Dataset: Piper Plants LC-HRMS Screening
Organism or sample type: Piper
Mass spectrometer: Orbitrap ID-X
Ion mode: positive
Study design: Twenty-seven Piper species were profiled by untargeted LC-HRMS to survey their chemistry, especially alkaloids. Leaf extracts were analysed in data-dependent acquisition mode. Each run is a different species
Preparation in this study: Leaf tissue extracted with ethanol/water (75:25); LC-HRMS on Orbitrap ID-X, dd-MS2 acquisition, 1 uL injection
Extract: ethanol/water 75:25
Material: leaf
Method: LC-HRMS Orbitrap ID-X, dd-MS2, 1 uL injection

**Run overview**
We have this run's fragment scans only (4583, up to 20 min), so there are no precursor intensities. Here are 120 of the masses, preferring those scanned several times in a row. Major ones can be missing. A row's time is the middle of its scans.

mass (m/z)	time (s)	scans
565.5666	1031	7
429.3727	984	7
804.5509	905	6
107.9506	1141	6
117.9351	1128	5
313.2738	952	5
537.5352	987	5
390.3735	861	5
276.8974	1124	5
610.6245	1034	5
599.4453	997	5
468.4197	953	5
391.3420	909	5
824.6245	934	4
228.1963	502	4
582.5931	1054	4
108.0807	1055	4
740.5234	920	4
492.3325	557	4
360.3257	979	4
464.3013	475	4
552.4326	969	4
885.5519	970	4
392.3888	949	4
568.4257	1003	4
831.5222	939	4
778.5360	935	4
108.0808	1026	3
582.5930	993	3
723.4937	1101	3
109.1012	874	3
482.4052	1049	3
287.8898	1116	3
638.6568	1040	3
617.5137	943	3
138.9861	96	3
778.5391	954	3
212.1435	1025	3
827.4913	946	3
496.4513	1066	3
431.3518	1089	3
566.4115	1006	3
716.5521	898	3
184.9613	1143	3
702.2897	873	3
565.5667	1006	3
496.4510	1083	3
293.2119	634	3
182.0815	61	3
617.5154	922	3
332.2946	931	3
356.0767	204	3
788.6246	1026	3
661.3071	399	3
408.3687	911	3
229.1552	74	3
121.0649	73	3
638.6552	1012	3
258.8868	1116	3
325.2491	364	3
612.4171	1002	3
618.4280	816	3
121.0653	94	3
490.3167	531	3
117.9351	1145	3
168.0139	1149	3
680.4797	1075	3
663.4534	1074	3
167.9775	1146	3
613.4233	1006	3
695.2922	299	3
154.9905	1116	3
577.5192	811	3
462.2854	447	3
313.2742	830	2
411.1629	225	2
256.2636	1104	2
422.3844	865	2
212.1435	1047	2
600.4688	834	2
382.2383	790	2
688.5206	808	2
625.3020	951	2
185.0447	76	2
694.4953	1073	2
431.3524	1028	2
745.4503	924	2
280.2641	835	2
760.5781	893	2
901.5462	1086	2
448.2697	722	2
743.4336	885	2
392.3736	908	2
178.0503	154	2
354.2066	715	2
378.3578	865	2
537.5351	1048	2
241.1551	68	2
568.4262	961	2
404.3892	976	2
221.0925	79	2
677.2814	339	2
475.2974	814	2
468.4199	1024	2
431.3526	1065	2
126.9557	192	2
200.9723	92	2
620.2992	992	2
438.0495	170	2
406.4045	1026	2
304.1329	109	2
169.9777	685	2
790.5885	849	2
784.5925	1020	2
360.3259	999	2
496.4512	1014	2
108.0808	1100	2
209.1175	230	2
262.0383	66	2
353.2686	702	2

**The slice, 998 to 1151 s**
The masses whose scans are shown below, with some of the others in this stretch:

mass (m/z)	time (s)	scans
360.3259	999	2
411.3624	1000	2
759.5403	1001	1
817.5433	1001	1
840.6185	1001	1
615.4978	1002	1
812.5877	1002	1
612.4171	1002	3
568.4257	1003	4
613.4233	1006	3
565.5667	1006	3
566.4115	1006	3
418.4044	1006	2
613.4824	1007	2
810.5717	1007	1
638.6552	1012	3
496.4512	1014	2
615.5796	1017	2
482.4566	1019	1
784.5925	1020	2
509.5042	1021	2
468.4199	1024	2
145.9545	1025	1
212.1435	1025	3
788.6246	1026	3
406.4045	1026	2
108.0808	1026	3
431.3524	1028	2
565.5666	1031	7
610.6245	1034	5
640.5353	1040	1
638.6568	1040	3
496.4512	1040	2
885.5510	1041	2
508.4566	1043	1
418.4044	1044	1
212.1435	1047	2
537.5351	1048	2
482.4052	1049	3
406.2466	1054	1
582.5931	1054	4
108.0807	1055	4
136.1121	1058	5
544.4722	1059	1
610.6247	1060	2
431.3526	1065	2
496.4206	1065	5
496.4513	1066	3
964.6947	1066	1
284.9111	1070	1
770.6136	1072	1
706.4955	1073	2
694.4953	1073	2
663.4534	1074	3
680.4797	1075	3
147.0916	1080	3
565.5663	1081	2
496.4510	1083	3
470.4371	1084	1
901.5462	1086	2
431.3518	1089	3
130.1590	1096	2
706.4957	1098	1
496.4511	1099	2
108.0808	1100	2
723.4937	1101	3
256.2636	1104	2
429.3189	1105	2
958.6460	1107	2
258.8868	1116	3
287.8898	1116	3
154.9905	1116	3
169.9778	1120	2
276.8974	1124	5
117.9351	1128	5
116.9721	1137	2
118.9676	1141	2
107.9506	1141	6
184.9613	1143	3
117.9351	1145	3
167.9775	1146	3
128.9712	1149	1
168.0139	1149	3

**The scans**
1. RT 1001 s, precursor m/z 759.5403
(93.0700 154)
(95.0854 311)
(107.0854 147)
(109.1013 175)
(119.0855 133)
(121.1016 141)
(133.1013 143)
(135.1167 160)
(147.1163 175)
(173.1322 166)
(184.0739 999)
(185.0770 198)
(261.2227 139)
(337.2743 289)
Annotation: Fragments with one fitting formula: 173.1322 C13H17+, 147.1163 C11H15+, 135.1167 C10H15+, 133.1013 C10H13+, 121.1016 C9H13+, 119.0855 C9H11+, 109.1013 C8H13+, 107.0854 C8H11+, 95.0854 C7H11+, 93.0700 C7H9+. No formula scored well. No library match.

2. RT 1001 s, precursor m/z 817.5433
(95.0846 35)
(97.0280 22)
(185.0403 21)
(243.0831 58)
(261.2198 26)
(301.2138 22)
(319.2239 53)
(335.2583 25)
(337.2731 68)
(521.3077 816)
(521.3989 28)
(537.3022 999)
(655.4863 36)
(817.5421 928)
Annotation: Ion formula probably C45H78NaO11+. Confidence 0.65.
Peaks: 243.0831 C9H16NaO6+; 319.2239 C18H32NaO3+; 337.2731 C21H37O3+; 521.3077 C27H46NaO8+; 537.3022 C27H46NaO9+; 817.5421 C45H78NaO11+ (precursor)

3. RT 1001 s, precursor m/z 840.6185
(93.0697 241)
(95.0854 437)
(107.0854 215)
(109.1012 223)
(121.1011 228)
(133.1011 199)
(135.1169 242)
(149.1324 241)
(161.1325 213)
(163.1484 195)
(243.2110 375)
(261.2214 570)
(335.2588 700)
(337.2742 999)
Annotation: Fragments with one fitting formula: 163.1484 C12H19+, 161.1325 C12H17+, 149.1324 C11H17+, 135.1169 C10H15+, 133.1011 C10H13+, 121.1011 C9H13+, 109.1012 C8H13+, 107.0854 C8H11+, 95.0854 C7H11+, 93.0697 C7H9+. No formula scored well. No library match.

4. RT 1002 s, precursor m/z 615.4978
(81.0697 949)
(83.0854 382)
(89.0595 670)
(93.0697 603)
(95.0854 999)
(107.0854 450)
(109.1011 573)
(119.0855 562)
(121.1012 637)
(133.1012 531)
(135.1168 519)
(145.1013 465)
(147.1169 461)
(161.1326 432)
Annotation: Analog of DG 36:6; mass difference +2.0157, +H2. 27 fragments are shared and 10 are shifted. Formula C39H66O5, [M+H]+. Suggests two more hydrogens (a reduced form). Treat the relationship as a lead only.
Peaks: 81.0697 C6H9+; 83.0854 C6H11+; 93.0697 C7H9+; 95.0854 C7H11+; 107.0854 C8H11+; 109.1011 C8H13+; 119.0855 C9H11+; 121.1012 C9H13+; 133.1012 C10H13+; 135.1168 C10H15+; 145.1013 C11H13+; 147.1169 C11H15+; 161.1326 C12H17+

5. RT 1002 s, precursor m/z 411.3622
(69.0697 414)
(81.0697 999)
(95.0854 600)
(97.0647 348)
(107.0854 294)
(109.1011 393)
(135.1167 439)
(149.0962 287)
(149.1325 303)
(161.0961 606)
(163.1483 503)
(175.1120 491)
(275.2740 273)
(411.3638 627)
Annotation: Ion C29H47O+, likely [M+H]+ of C29H46O; structure open. Confidence 0.70. Likely class: Steroids and steroid derivatives.
Possible structures for C29H46O [M+H]+ (probability): Stigmasta-4,6-dien-3-one, CCC(CCC(C)C1CCC2C3C=CC4=CC(=O)CCC4(C)C3CCC12C)C(C)C, p=28%; Stigmasta-3,5-dien-7-one, CCC(CCC(C)C1CCC2C3C(=O)C=C4C=CCCC4(C)C3CCC12C)C(C)C, p=8%; 2,4-Methylene cholesterol, C=C1CC2(C)C(=CCC3C2CCC2(C)C(C(C)CCCC(C)C)CCC32)C(=C)C1O, p=3%; not listed, p=61%
Peaks: 69.0697 C5H9+; 81.0697 C6H9+; 95.0854 C7H11+; 97.0647 C6H9O+; 107.0854 C8H11+; 109.1011 C8H13+; 135.1167 C10H15+; 149.0962 C10H13O+; 149.1325 C11H17+; 161.0961 C11H13O+; 163.1483 C12H19+; 175.1120 C12H15O+; 275.2740 C20H35+; 411.3638 C29H47O+ (precursor)

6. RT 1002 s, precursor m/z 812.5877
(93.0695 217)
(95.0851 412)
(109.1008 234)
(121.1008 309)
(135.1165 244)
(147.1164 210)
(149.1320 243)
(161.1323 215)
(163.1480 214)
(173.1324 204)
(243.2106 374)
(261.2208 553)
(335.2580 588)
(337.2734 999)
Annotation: Fragments with one fitting formula: 173.1324 C13H17+, 163.1480 C12H19+, 161.1323 C12H17+, 149.1320 C11H17+, 147.1164 C11H15+, 135.1165 C10H15+, 121.1008 C9H13+, 109.1008 C8H13+, 95.0851 C7H11+, 93.0695 C7H9+. No formula scored well. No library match.

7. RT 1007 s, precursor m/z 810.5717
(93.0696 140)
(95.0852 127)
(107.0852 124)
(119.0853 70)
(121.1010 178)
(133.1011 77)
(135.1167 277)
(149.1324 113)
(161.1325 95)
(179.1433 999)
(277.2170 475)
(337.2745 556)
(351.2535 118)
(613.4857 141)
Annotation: Fragments with one fitting formula: 161.1325 C12H17+, 149.1324 C11H17+, 135.1167 C10H15+, 133.1011 C10H13+, 121.1010 C9H13+, 119.0853 C9H11+, 107.0852 C8H11+, 95.0852 C7H11+, 93.0696 C7H9+. No formula scored well. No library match.

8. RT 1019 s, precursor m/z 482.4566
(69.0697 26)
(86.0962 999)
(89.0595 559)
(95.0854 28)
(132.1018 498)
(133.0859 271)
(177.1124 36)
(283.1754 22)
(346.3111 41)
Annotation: C30H59NO3, [M+H]+: CCCCCCCCCCCCCCCCCCCCCCCC(=O)NC(CC(C)C)C(=O)O or an isomer (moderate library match). Branching and double-bond position are not determined by this spectrum.
Peaks: 69.0697 C5H9+; 86.0962 C5H12N+; 95.0854 C7H11+; 132.1018 C6H14NO2+

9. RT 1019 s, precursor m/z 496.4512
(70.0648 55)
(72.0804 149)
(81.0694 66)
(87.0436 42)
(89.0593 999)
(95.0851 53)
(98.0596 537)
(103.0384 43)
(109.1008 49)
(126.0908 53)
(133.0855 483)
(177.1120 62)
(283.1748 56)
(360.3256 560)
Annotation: Fragments with one fitting formula: 95.0851 C7H11+, 89.0593 C4H9O2+, 81.0694 C6H9+, 72.0804 C4H10N+, 70.0648 C4H8N+. Often a marker: 89.0593 (polyethylene glycol unit); isomers are possible. No formula scored well. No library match.

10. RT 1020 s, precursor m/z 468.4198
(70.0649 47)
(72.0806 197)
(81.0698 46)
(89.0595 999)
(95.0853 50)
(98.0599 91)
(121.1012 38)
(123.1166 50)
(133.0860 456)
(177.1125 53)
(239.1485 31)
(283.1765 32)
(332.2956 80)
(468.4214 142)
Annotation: Fragments with one fitting formula: 133.0860 C6H13O3+, 123.1166 C9H15+, 98.0599 C5H8NO+, 89.0595 C4H9O2+, 72.0806 C4H10N+. Often a marker: 133.0860 (polyethylene glycol unit), 89.0595 (polyethylene glycol unit); isomers are possible. No formula scored well. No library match.

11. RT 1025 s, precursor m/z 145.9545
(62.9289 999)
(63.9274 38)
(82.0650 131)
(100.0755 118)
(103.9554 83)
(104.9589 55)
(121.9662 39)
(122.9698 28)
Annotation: No formula scored well. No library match.

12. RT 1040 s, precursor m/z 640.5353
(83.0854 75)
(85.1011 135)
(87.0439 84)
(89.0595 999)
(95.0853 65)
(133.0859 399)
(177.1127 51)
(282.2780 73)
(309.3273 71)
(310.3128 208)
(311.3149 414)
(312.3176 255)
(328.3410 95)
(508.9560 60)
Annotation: [M+NH4]+ of C34H70O9; a weak lead is CCCCCCCCCCCCCCCCCCOCCOCCOCCOCCOCCOCCOCCOCCO or something close to it. Confidence 0.60. Likely class: Organooxygen compounds.
Peaks: 83.0854 C6H11+; 85.1011 C6H13+; 87.0439 C4H7O2+; 95.0853 C7H11+; 282.2780 C18H36NO+

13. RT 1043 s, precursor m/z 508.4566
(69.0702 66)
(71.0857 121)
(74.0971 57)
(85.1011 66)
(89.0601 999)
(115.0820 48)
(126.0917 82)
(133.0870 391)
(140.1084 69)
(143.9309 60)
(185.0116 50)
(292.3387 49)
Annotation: Ion C28H62NO6+, likely [M+NH4]+ of C28H58O6; structure open. Confidence 0.89. Likely class: Organooxygen compounds.
Possible structures for C28H58O6 [M+NH4]+ (probability): 2-[2-[2-[2-(2-octadecoxyethoxy)ethoxy]ethoxy]ethoxy]ethanol, CCCCCCCCCCCCCCCCCCOCCOCCOCCOCCOCCO, p=49%; not listed, p=51%
Peaks: 69.0702 C5H9+; 71.0857 C5H11+; 85.1011 C6H13+

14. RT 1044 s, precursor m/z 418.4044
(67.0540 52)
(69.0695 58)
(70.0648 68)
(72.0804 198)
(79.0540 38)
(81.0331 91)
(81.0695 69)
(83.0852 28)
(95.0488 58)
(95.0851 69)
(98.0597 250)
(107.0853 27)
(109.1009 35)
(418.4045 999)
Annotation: Composition C28H52NO+; not identified further. Confidence 1.00. Likely class: Pyrrolidines.
Peaks: 67.0540 C5H7+; 69.0695 C5H9+; 70.0648 C4H8N+; 72.0804 C4H10N+; 79.0540 C6H7+; 81.0331 C5H5O+; 81.0695 C6H9+; 83.0852 C6H11+; 95.0488 C6H7O+; 95.0851 C7H11+; 98.0597 C5H8NO+; 107.0853 C8H11+; 109.1009 C8H13+; 418.4045 C28H52NO+ (precursor)

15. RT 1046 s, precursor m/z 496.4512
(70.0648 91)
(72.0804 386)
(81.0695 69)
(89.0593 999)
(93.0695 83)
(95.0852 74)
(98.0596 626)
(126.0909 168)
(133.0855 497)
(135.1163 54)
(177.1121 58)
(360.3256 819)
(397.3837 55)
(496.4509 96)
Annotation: Fragments with one fitting formula: 135.1163 C10H15+, 133.0855 C6H13O3+, 126.0909 C7H12NO+, 95.0852 C7H11+, 93.0695 C7H9+, 89.0593 C4H9O2+, 81.0695 C6H9+, 72.0804 C4H10N+, 70.0648 C4H8N+. Often a marker: 133.0855 (polyethylene glycol unit), 89.0593 (polyethylene glycol unit); isomers are possible. No formula scored well. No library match.

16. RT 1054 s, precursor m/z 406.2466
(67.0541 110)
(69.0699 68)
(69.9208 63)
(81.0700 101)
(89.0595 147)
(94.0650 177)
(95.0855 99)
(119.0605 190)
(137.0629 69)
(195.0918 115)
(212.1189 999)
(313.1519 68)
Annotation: Fragments with one fitting formula: 119.0605 C7H7N2+, 95.0855 C7H11+, 94.0650 C6H8N+, 89.0595 C4H9O2+, 81.0700 C6H9+, 69.0699 C5H9+, 67.0541 C5H7+. No formula scored well. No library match.

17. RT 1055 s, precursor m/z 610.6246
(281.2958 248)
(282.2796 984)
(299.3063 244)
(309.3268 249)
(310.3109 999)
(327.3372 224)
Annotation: Composition C38H80N3O2+; not identified further. Another ion of the same compound would help confirm this. Confidence 0.92.
Peaks: 281.2958 C18H37N2+; 282.2796 C18H36NO+; 299.3063 C18H39N2O+; 309.3268 C20H41N2+; 310.3109 C20H40NO+; 327.3372 C20H43N2O+

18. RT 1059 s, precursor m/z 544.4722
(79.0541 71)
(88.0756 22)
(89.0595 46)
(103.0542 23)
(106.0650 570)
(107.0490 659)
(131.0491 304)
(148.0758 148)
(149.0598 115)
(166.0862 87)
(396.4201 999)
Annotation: Formula C35H61NO3 ([M+H]+), rings plus double bonds: 6. No structure assigned.
Peaks: 79.0541 C6H7+; 106.0650 C7H8N+; 107.0490 C7H7O+; 131.0491 C9H7O+; 148.0758 C9H10NO+; 149.0598 C9H9O2+; 166.0862 C9H12NO2+; 396.4201 C26H54NO+

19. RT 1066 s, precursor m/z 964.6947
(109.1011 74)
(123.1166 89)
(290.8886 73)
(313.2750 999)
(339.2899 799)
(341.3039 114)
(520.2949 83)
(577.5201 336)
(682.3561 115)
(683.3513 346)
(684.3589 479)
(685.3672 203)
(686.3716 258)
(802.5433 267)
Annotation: Fragments with one fitting formula: 123.1166 C9H15+, 109.1011 C8H13+. No formula scored well. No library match.

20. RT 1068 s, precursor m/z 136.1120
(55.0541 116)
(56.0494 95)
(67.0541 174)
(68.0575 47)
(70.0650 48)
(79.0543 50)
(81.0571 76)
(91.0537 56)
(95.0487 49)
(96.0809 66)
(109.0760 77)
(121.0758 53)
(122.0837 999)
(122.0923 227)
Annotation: Ion formula probably C9H14N+. Much of the strong signal is not assigned to this ion.

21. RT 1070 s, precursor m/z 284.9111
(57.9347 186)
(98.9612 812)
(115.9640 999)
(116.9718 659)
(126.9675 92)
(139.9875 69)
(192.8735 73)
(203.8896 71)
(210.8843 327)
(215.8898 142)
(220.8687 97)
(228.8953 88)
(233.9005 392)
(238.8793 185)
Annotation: Likely inorganic or metal-containing ion. Confidence 0.80.

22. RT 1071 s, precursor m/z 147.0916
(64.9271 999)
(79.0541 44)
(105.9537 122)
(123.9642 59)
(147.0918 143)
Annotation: Ion formula probably C9H11N2+. The call may need more than this one scan. Much of the strong signal is not assigned to this ion.

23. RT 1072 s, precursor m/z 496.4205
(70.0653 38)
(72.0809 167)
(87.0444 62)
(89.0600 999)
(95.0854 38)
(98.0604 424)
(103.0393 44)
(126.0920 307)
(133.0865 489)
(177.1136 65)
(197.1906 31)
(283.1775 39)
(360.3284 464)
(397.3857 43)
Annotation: Composition C26H58NO7+; not identified further. Confidence 0.92. Likely class: Organooxygen compounds. This scan alone may not settle the call.
Peaks: 87.0444 C4H7O2+; 103.0393 C4H7O3+

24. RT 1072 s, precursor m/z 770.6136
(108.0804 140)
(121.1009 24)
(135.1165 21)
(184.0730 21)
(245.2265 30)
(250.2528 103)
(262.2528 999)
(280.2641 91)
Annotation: Lipid HexCer 38:2;O3 (C44H83NO9, [M+H]+); chains and positions are not fixed. Confidence 0.94.
Peaks: 108.0804 C7H10N+; 250.2528 C17H32N+; 262.2528 C18H32N+; 280.2641 C18H34NO+

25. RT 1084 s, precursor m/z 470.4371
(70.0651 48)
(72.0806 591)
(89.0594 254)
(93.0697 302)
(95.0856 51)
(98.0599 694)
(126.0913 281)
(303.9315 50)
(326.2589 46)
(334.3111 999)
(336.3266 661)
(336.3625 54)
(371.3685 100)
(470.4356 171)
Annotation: Formula candidates: C32H56NO+, score 0.76. Top candidate: [M+H]+ of C32H55NO. Assuming C32H56NO+: fragments: 336.3625 C23H46N+, 336.3266 C22H42NO+, 334.3111 C22H40NO+, 126.0913 C7H12NO+, 98.0599 C5H8NO+, 95.0856 C7H11+, 93.0697 C7H9+, 72.0806 C4H10N+, 70.0651 C4H8N+. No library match.

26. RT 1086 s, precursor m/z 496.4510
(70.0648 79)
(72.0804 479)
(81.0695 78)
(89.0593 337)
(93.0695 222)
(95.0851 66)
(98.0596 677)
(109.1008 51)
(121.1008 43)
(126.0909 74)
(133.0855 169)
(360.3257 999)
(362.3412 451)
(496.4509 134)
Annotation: Fragments with one fitting formula: 133.0855 C6H13O3+, 109.1008 C8H13+, 95.0851 C7H11+, 93.0695 C7H9+, 89.0593 C4H9O2+, 81.0695 C6H9+, 72.0804 C4H10N+, 70.0648 C4H8N+. Often a marker: 133.0855 (polyethylene glycol unit), 89.0593 (polyethylene glycol unit); isomers are possible. No formula scored well. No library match.

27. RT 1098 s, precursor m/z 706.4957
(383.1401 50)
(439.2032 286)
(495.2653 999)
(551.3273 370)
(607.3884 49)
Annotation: Formula candidates: C44H69NO4P+, score 0.09. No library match.

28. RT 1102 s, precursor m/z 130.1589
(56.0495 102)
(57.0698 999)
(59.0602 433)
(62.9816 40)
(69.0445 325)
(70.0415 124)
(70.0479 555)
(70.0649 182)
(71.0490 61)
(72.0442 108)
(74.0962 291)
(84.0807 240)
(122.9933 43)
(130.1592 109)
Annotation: Composition C8H20N+; not identified further.

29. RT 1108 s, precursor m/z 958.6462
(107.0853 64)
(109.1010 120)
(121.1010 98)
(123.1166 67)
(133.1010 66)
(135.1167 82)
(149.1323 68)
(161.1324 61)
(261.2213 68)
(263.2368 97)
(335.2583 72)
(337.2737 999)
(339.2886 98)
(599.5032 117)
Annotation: Level 3: DGDG 18:2_18:2 | C51H88O15 | [M+NH4]+. Chain lengths come from the fragments; sn-positions and double-bond positions are open.
Peaks: 107.0853 C8H11+; 109.1010 C8H13+; 121.1010 C9H13+; 123.1166 C9H15+; 133.1010 C10H13+; 135.1167 C10H15+; 149.1323 C11H17+; 161.1324 C12H17+; 261.2213 C18H29O+; 263.2368 C18H31O+; 335.2583 C21H35O3+; 337.2737 C21H37O3+; 339.2886 C21H39O3+; 599.5032 C39H67O4+

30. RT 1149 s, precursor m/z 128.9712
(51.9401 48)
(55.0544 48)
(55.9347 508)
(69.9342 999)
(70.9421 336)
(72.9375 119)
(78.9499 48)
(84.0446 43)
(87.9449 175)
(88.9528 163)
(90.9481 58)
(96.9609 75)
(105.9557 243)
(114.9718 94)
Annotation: Likely inorganic or metal-containing ion. Confidence 0.80.

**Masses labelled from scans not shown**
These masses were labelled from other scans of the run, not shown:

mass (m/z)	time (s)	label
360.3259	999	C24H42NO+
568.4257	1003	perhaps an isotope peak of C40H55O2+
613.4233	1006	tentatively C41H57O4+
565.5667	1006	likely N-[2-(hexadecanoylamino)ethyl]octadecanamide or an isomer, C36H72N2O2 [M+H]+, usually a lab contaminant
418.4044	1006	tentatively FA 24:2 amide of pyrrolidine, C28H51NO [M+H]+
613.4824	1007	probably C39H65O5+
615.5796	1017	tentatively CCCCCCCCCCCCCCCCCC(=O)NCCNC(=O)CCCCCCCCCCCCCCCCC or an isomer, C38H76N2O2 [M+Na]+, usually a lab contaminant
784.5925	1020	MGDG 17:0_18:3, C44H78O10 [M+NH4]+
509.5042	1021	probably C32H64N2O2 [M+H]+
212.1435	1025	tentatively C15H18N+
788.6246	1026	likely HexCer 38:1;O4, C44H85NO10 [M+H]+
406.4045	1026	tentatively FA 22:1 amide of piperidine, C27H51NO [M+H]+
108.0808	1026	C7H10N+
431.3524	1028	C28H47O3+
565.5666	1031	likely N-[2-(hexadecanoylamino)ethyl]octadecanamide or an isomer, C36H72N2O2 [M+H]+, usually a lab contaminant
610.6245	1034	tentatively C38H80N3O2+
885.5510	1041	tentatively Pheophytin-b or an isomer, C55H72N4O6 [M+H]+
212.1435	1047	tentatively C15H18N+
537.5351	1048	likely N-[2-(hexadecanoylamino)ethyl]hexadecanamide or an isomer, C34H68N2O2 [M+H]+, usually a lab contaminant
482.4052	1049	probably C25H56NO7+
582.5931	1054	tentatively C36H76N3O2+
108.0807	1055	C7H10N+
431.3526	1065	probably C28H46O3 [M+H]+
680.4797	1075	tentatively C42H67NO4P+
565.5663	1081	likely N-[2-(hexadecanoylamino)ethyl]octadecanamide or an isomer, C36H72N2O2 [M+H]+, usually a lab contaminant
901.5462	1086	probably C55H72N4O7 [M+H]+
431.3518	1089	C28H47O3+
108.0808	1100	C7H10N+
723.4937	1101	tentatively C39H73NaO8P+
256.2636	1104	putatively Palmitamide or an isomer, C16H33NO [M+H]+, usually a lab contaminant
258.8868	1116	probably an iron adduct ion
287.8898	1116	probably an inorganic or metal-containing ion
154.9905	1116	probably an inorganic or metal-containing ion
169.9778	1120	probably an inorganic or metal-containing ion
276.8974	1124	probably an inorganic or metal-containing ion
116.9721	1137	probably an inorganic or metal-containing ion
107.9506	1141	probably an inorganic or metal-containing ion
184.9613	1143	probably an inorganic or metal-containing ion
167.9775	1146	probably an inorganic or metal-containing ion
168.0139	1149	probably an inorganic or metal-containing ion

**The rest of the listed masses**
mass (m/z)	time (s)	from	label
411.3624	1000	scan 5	probably C29H46O [M+H]+
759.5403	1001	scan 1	unknown
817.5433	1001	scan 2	tentatively C45H78NaO11+
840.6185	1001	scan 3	unknown
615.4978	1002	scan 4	probably C39H66O5 [M+H]+
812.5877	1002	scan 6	unknown
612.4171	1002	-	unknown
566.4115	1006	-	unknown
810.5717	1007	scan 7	unknown
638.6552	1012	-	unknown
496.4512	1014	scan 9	unknown
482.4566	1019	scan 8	tentatively CCCCCCCCCCCCCCCCCCCCCCCC(=O)NC(CC(C)C)C(=O)O or an isomer, C30H59NO3 [M+H]+
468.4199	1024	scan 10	unknown
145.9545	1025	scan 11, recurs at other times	unknown (perhaps background, or a peak's tail)
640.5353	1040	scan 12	tentatively CCCCCCCCCCCCCCCCCCOCCOCCOCCOCCOCCOCCOCCOCCO or an isomer, C34H70O9 [M+NH4]+, usually a lab contaminant
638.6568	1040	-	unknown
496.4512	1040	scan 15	unknown
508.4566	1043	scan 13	probably C28H58O6 [M+NH4]+
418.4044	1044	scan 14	C28H52NO+
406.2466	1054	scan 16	unknown
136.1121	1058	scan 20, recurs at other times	tentatively C9H14N+ (the spectrum may be mixed) (perhaps background, or a peak's tail)
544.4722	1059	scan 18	probably C35H61NO3 [M+H]+
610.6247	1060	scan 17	probably C38H80N3O2+
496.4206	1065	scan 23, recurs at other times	probably C26H58NO7+ (perhaps background, or a peak's tail)
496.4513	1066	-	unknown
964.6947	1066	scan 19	unknown
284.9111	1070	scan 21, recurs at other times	probably an inorganic or metal-containing ion (perhaps background, or a peak's tail)
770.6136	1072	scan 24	HexCer 38:2;O3, C44H83NO9 [M+H]+
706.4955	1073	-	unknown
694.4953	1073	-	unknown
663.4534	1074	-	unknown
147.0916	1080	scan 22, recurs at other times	tentatively C9H11N2+ (the spectrum may be mixed) (perhaps background, or a peak's tail)
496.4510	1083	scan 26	unknown
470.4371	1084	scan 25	unknown
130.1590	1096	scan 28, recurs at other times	probably C8H20N+ (perhaps background, or a peak's tail)
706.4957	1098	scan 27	unknown
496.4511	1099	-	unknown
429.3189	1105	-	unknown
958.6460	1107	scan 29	DGDG 18:2_18:2, C51H88O15 [M+NH4]+
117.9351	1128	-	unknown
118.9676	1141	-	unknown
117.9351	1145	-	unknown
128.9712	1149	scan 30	probably an inorganic or metal-containing ion